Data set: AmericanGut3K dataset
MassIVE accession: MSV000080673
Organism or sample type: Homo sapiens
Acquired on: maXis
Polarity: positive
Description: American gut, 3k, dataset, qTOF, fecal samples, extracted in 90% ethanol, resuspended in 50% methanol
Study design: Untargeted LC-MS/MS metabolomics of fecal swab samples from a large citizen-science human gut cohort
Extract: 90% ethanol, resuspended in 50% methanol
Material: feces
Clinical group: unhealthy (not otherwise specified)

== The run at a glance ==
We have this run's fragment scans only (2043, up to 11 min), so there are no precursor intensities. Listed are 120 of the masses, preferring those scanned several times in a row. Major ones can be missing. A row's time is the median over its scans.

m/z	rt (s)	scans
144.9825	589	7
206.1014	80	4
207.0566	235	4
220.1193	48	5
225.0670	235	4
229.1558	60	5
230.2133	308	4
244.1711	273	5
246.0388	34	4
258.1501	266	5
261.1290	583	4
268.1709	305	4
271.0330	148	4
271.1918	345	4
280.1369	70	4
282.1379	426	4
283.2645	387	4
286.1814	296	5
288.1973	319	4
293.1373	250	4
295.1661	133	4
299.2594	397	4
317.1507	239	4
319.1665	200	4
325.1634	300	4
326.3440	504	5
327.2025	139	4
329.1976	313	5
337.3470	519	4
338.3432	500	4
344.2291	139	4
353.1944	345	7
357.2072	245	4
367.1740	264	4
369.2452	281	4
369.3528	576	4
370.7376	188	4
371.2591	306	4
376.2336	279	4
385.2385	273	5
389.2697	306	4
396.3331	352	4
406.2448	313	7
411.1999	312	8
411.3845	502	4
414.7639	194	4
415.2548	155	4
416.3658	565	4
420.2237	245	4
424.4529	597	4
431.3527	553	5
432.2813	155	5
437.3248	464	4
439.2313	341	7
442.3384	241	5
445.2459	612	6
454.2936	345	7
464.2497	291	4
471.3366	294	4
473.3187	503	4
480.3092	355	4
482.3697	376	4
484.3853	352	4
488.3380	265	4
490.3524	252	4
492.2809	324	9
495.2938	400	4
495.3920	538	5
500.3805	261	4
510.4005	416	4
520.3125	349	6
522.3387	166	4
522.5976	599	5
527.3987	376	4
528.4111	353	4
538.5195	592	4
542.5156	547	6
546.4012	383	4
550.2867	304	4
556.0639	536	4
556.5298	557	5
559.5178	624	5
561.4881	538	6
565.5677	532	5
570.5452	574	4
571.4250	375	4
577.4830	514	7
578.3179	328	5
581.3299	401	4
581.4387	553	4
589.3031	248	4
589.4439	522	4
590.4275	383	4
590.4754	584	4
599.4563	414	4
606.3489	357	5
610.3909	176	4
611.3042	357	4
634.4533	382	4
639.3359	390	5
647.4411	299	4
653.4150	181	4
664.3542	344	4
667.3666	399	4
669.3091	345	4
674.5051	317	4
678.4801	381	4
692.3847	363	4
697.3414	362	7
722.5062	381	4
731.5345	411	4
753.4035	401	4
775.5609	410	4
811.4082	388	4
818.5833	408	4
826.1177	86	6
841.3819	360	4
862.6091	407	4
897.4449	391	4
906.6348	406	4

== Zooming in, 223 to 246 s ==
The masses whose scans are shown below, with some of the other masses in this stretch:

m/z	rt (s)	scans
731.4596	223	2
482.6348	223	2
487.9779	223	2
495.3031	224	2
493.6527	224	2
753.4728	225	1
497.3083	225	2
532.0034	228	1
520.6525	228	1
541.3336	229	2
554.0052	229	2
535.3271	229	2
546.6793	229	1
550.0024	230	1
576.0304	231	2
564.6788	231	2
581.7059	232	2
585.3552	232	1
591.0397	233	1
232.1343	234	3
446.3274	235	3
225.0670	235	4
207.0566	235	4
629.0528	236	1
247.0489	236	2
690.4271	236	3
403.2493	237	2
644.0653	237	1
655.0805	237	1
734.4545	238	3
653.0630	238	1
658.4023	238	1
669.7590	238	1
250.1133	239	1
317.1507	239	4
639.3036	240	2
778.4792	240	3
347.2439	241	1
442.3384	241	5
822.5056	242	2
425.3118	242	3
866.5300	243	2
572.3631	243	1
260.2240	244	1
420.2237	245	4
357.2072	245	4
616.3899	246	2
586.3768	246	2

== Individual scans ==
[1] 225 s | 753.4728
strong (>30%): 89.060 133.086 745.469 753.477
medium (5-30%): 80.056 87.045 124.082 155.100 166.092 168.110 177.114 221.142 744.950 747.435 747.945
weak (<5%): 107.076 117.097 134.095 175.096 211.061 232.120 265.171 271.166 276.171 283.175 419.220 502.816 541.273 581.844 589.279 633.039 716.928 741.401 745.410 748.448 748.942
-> Small ions: 89.060 C4H9O2+, 87.045 C4H7O2+.

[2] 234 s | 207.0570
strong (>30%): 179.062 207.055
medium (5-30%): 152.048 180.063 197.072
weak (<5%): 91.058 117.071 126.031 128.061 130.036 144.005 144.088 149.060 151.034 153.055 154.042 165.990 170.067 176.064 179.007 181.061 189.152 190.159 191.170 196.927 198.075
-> Composition C13H7N2O+; not identified further. A better scan would help confirm this. Confidence 0.97.
Peak assignments:
- 207.055 = precursor
- 179.062 = C12H7N2+ loss of CO

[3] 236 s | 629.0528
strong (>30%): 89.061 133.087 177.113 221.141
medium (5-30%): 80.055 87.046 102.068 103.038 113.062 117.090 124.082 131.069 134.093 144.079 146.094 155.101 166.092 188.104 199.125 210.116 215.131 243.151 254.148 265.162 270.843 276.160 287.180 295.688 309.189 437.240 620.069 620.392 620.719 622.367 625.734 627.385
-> Small ions: 113.062 C6H9O2+, 89.061 C4H9O2+.

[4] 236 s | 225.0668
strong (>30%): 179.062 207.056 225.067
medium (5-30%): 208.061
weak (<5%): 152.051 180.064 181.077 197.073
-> Likely phenazine-1-carboxylic acid, O=C(O)c1cccc2nc3ccccc3nc12 (C13H8N2O2, [M+H]+). Confidence 0.89. Likely class: Diazanaphthalenes.
Peak assignments:
- 225.067 = precursor
- 207.056 = C13H7N2O+ loss of H2O
- 179.062 = C12H7N2+ loss of CH2O2
Structure candidates for C13H8N2O2 [M+H]+, most likely first:
- phenazine-1-carboxylic acid, O=C(O)c1cccc2nc3ccccc3nc12 (89%)
- none of these (11%)

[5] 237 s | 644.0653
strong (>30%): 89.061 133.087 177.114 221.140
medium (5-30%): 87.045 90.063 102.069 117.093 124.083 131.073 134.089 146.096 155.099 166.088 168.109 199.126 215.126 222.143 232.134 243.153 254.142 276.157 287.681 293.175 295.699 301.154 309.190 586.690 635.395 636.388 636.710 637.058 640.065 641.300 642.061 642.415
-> Small ions: 117.093 C6H13O2+, 89.061 C4H9O2+, 87.045 C4H7O2+.

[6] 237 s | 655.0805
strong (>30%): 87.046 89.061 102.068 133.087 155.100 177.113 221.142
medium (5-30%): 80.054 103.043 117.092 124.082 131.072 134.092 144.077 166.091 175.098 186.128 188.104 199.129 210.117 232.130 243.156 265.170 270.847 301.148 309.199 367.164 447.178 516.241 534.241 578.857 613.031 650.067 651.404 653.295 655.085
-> Small ions: 89.061 C4H9O2+, 87.046 C4H7O2+.

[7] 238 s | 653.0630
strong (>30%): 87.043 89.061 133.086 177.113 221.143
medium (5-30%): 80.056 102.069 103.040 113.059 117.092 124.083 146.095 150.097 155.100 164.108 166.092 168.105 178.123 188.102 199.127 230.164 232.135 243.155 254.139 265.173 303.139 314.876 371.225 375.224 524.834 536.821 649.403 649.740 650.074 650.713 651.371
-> Small ions: 103.040 C4H7O3+, 89.061 C4H9O2+, 87.043 C4H7O2+.

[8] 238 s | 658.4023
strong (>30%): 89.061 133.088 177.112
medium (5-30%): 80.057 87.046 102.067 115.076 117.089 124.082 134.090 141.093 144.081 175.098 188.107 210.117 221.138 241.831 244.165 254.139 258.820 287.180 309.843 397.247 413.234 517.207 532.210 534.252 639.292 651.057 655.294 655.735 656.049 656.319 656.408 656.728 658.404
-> Best ion formula, uncertain: C30H60NO14+. Confidence 0.69.
Peak assignments:
- 658.404 = precursor
- 397.247 = C18H37O9+
- 287.180 = C22H23+
- 254.139 = C13H20NO4+
- 221.138 = C10H21O5+
- 188.107 = C12H14NO+
- 177.112 = C8H17O4+
- 175.098 = C8H15O4+
- 144.081 = C10H10N+
- 141.093 = C8H13O2+
- 115.076 = C6H11O2+
- 89.061 = C4H9O2+
- 87.046 = C4H7O2+

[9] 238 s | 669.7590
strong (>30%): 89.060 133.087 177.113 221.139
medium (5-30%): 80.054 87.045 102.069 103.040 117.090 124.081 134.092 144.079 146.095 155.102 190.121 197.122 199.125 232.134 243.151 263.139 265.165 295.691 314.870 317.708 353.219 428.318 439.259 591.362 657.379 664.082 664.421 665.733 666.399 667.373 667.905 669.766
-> Small ions: 103.040 C4H7O3+, 89.060 C4H9O2+, 87.045 C4H7O2+.

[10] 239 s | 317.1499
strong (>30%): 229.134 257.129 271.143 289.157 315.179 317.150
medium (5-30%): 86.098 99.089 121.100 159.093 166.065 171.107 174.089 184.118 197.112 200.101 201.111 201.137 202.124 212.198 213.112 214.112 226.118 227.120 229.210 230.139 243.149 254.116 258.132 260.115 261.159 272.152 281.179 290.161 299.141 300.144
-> C17H21N2O4+; most likely C17H20N2O4 as [M+H]+. No structure assigned. Confidence 0.89.
Peak assignments:
- 317.150 = precursor
- 299.141 = C17H19N2O3+ loss of H2O
- 289.157 = C16H21N2O3+ loss of CO
- 261.159 = C15H21N2O2+ loss of C2O2
- 257.129 = C15H17N2O2+ loss of C2H4O2
- 243.149 = C15H19N2O+ loss of C2H2O3
- 229.134 = C14H17N2O+ loss of C3H4O3
- 227.120 = C14H15N2O+ loss of C3H6O3
- 213.112 = C11H17O4+ loss of C6H4N2
- 202.124 = C13H16NO+ loss of C4H5NO3
- 166.065 = C12H8N+ loss of C5H13NO4
- 159.093 = C10H11N2+ loss of C7H10O4
- 86.098 = C5H12N+

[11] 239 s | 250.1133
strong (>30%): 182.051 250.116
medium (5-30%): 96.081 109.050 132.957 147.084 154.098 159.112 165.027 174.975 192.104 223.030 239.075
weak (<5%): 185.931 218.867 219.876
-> C11H16N5S+; most likely C11H15N5S as [M+H]+. No structure assigned. A better scan would help confirm this. Confidence 0.71.
Peak assignments:
- 250.116 = precursor
- 182.051 = C6H8N5S+ loss of C5H8
- 96.081 = C6H10N+ loss of C5H6N4S
Structure candidates for C11H15N5S [M+H]+, most likely first:
- N-(3-methylbut-2-enyl)-2-methylsulfanyl-7H-purin-6-amine, CSc1nc(NCC=C(C)C)c2[nH]cnc2n1 (17%)
- none of these (83%)

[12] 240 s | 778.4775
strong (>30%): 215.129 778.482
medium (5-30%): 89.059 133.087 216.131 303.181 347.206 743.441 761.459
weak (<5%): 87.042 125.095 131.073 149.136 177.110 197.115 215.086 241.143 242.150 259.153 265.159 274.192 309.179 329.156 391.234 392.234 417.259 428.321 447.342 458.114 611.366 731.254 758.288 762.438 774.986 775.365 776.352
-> C35H72NO17+; most likely C35H68O17 as [M+NH4]+. No structure assigned. A better scan would help confirm this. Confidence 0.91.
Peak assignments:
- 778.482 = precursor
- 761.459 = C35H69O17+ loss of NH3
- 391.234 = C19H35O8+
- 347.206 = C24H27O2+
- 303.181 = C15H27O6+
- 241.143 = C13H21O4+
- 215.129 = C11H19O4+
Structure candidates for C35H68O17 [M+NH4]+, most likely first:
- O=C(O)CCCCCCCC(=O)OCCOCCOCCOCCOCCOCCOCCOCCOCCOCCOCCOCCOCCO (in silico) (19%)
- none of these (81%)

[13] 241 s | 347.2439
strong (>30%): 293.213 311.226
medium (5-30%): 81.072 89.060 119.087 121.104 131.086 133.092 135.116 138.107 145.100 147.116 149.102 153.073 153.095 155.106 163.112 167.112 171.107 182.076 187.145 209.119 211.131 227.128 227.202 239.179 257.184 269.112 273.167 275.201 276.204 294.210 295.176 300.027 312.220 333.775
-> C18H35O6+; most likely C18H34O6 as [M+H]+. No structure assigned. Confidence 0.83. Likely class: Fatty Acyls.
Peak assignments:
- 311.226 = C18H31O4+ loss of 2 H2O
- 293.213 = C18H29O3+ loss of 3 H2O
- 275.201 = C18H27O2+
- 227.202 = C14H27O2+ loss of C4H8O4
- 163.112 = C11H15O+
- 131.086 = C10H11+
- 119.087 = C9H11+
- 89.060 = C4H9O2+
Structure candidates for C18H34O6 [M+H]+, most likely first:
- Phloionic acid, O=C(O)CCCCCCCC(O)C(O)CCCCCCCC(=O)O (38%)
- CCCCCC(O)C(O)C1OC1C(O)CCCCCCCC(=O)O (5%)
- none of these (57%)

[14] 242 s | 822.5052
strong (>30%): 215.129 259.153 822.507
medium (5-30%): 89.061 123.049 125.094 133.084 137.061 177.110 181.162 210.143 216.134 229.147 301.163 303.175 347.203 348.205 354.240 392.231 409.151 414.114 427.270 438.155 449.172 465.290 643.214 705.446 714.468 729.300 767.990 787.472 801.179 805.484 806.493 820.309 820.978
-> C37H76NO18+; most likely C37H72O18 as [M+NH4]+. No structure assigned. A better scan would help confirm this. Confidence 0.84.
Peak assignments:
- 822.507 = precursor
- 805.484 = C37H73O18+ loss of NH3
- 787.472 = C37H71O17+ loss of H2O + NH3
- 714.468 = C34H68NO14+ loss of C3H8O4
- 705.446 = C36H65O13+
- 427.270 = C23H39O7+
- 409.151 = C20H25O9+
- 392.231 = C18H34NO8+
- 348.205 = C16H30NO7+
- 347.203 = C24H27O2+
- 303.175 = C22H23O+
- 215.129 = C11H19O4+
- 137.061 = C8H9O2+
- 89.061 = C4H9O2+
Structure candidates for C37H72O18 [M+NH4]+, most likely first:
- O=C(O)CCCCCCCC(=O)OCCOCCOCCOCCOCCOCCOCCOCCOCCOCCOCCOCCOCCOCCO (in silico) (16%)
- none of these (84%)

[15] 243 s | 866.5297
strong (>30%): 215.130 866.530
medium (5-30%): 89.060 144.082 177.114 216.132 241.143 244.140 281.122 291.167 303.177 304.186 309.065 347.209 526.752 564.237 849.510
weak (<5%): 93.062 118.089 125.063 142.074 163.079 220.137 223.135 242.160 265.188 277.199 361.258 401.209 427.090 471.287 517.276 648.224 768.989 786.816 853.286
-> C39H80NO19+; most likely C39H76O19 as [M+NH4]+. No structure assigned. A better scan would help confirm this. Confidence 0.83.
Peak assignments:
- 866.530 = precursor
- 849.510 = C39H77O19+ loss of NH3
- 427.090 = C18H19O12+
- 361.258 = C19H37O6+
- 347.209 = C17H31O7+
- 303.177 = C22H23O+
- 223.135 = C13H19O3+
- 215.130 = C11H19O4+
- 177.114 = C8H17O4+
- 89.060 = C4H9O2+
Structure candidates for C39H76O19 [M+NH4]+, most likely first:
- O=C(O)CCCCCCCC(=O)OCCOCCOCCOCCOCCOCCOCCOCCOCCOCCOCCOCCOCCOCCOCCO (in silico) (17%)
- none of these (83%)

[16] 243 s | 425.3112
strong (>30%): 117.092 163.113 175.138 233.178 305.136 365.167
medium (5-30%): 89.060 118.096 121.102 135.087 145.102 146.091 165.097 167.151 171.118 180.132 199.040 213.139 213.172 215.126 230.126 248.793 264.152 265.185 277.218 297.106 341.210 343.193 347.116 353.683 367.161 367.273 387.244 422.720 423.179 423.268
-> Likely PPG (7), CC(O)COC(C)COC(C)COC(C)COC(C)COC(C)COC(C)CO (C21H44O8, [M+H]+).

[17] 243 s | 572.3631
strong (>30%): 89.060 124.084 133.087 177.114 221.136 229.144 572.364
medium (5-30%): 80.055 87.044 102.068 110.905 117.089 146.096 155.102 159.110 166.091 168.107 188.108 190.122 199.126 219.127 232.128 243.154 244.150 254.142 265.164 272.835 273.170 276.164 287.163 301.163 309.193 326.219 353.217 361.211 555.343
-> Best ion formula, uncertain: C26H54NO12+. A better scan would help confirm this. Confidence 0.75.
Peak assignments:
- 572.364 = precursor
- 555.343 = C26H51O12+ loss of NH3
- 353.217 = C16H33O8+
- 326.219 = C14H32NO7+
- 309.193 = C14H29O7+
- 301.163 = C22H21O+
- 276.164 = C16H22NO3+
- 273.170 = C14H25O5+
- 254.142 = C13H20NO4+
- 229.144 = C12H21O4+
- 221.136 = C17H17+
- 190.122 = C12H16NO+
- 188.108 = C12H14NO+
- 177.114 = C8H17O4+
- 89.060 = C4H9O2+
- 87.044 = C4H7O2+

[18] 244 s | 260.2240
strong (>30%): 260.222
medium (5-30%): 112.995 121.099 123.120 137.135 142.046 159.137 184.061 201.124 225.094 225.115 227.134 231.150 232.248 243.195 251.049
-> Best ion formula, uncertain: C14H30NO3+. A better scan would help confirm this.

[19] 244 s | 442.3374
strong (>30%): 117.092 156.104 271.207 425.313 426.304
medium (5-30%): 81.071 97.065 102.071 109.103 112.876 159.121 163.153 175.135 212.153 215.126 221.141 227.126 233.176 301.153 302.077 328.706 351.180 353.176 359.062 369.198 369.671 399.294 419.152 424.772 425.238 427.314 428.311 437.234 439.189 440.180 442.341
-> Elutes with scan 16, and together they fit one molecule, C21H44O8, as [M+H]+ there and [M+NH4]+ here. So this ion is probably C21H48NO8+.
Peak assignments:
- 442.341 = precursor
- 425.313 = C21H45O8+ loss of NH3
- 233.176 = C12H25O4+
- 221.141 = C10H21O5+
- 175.135 = C9H19O3+
- 156.104 = C8H14NO2+
- 117.092 = C6H13O2+
- 109.103 = C8H13+
- 97.065 = C6H9O+
- 81.071 = C6H9+

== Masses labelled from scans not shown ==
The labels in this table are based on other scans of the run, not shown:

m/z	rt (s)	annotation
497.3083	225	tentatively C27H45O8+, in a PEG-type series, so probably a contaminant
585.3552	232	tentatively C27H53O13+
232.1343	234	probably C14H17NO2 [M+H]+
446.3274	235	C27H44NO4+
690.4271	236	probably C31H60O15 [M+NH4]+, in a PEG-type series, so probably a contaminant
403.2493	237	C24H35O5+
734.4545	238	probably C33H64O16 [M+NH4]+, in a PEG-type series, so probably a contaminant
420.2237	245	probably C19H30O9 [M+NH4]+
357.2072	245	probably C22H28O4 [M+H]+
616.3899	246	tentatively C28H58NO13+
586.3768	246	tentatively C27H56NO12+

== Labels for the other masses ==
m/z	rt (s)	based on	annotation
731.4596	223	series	likely an ethoxylated polymer, in a series with steps of C2H4O
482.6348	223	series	likely an ethoxylated polymer, in a series with steps of C2H4O
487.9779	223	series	likely an ethoxylated polymer, in a series with steps of C2H4O
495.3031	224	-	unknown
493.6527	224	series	likely an ethoxylated polymer, in a series with steps of C2H4O
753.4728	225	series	likely an ethoxylated polymer, in a series with steps of C2H4O
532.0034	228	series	likely an ethoxylated polymer, in a series with steps of C2H4O
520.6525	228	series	likely an ethoxylated polymer, in a series with steps of C2H4O
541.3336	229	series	likely an ethoxylated polymer, in a series with steps of C2H4O
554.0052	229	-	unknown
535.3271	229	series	likely an ethoxylated polymer, in a series with steps of C2H4O
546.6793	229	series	likely an ethoxylated polymer, in a series with steps of C2H4O
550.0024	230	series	likely an ethoxylated polymer, in a series with steps of C2H4O
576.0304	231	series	likely an ethoxylated polymer, in a series with steps of C2H4O
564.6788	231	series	likely an ethoxylated polymer, in a series with steps of C2H4O
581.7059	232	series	likely an ethoxylated polymer, in a series with steps of C2H4O
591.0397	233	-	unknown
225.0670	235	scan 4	likely phenazine-1-carboxylic acid, C13H8N2O2 [M+H]+
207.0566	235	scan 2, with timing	probably [M+H-H2O]+ of the molecule that gives 225.0670 (likely phenazine-1-carboxylic acid)
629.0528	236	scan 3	unknown
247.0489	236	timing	probably [M+Na]+ of the molecule that gives 225.0670 (likely phenazine-1-carboxylic acid)
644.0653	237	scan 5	unknown
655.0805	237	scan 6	unknown
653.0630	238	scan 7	unknown
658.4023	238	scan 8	tentatively C30H60NO14+
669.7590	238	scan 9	unknown
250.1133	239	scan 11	probably C11H15N5S [M+H]+
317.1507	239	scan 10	probably C17H20N2O4 [M+H]+
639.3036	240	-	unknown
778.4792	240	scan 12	probably C35H68O17 [M+NH4]+, in a PEG-type series, so probably a contaminant
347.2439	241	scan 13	probably C18H34O6 [M+H]+
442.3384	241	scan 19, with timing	probably [M+NH4]+ of the molecule that gives 425.3118 (likely PPG (7)), usually a lab contaminant
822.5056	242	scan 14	probably C37H72O18 [M+NH4]+, in a PEG-type series, so probably a contaminant
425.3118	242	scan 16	likely PPG (7), C21H44O8 [M+H]+, usually a lab contaminant
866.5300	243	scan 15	probably C39H76O19 [M+NH4]+, in a PEG-type series, so probably a contaminant
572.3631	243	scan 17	tentatively C26H54NO12+
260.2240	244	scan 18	tentatively C14H30NO3+

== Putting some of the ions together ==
- At 235 s, 3 masses probably come from one molecule, likely phenazine-1-carboxylic acid (C13H8N2O2): 225.0670 [M+H]+, 247.0489 [M+Na]+ and 207.0566 [M+H-H2O]+.
- At 242 s, 2 masses probably come from one molecule, likely PPG (7) (C21H44O8), usually a lab contaminant: 425.3118 [M+H]+ and 442.3384 [M+NH4]+.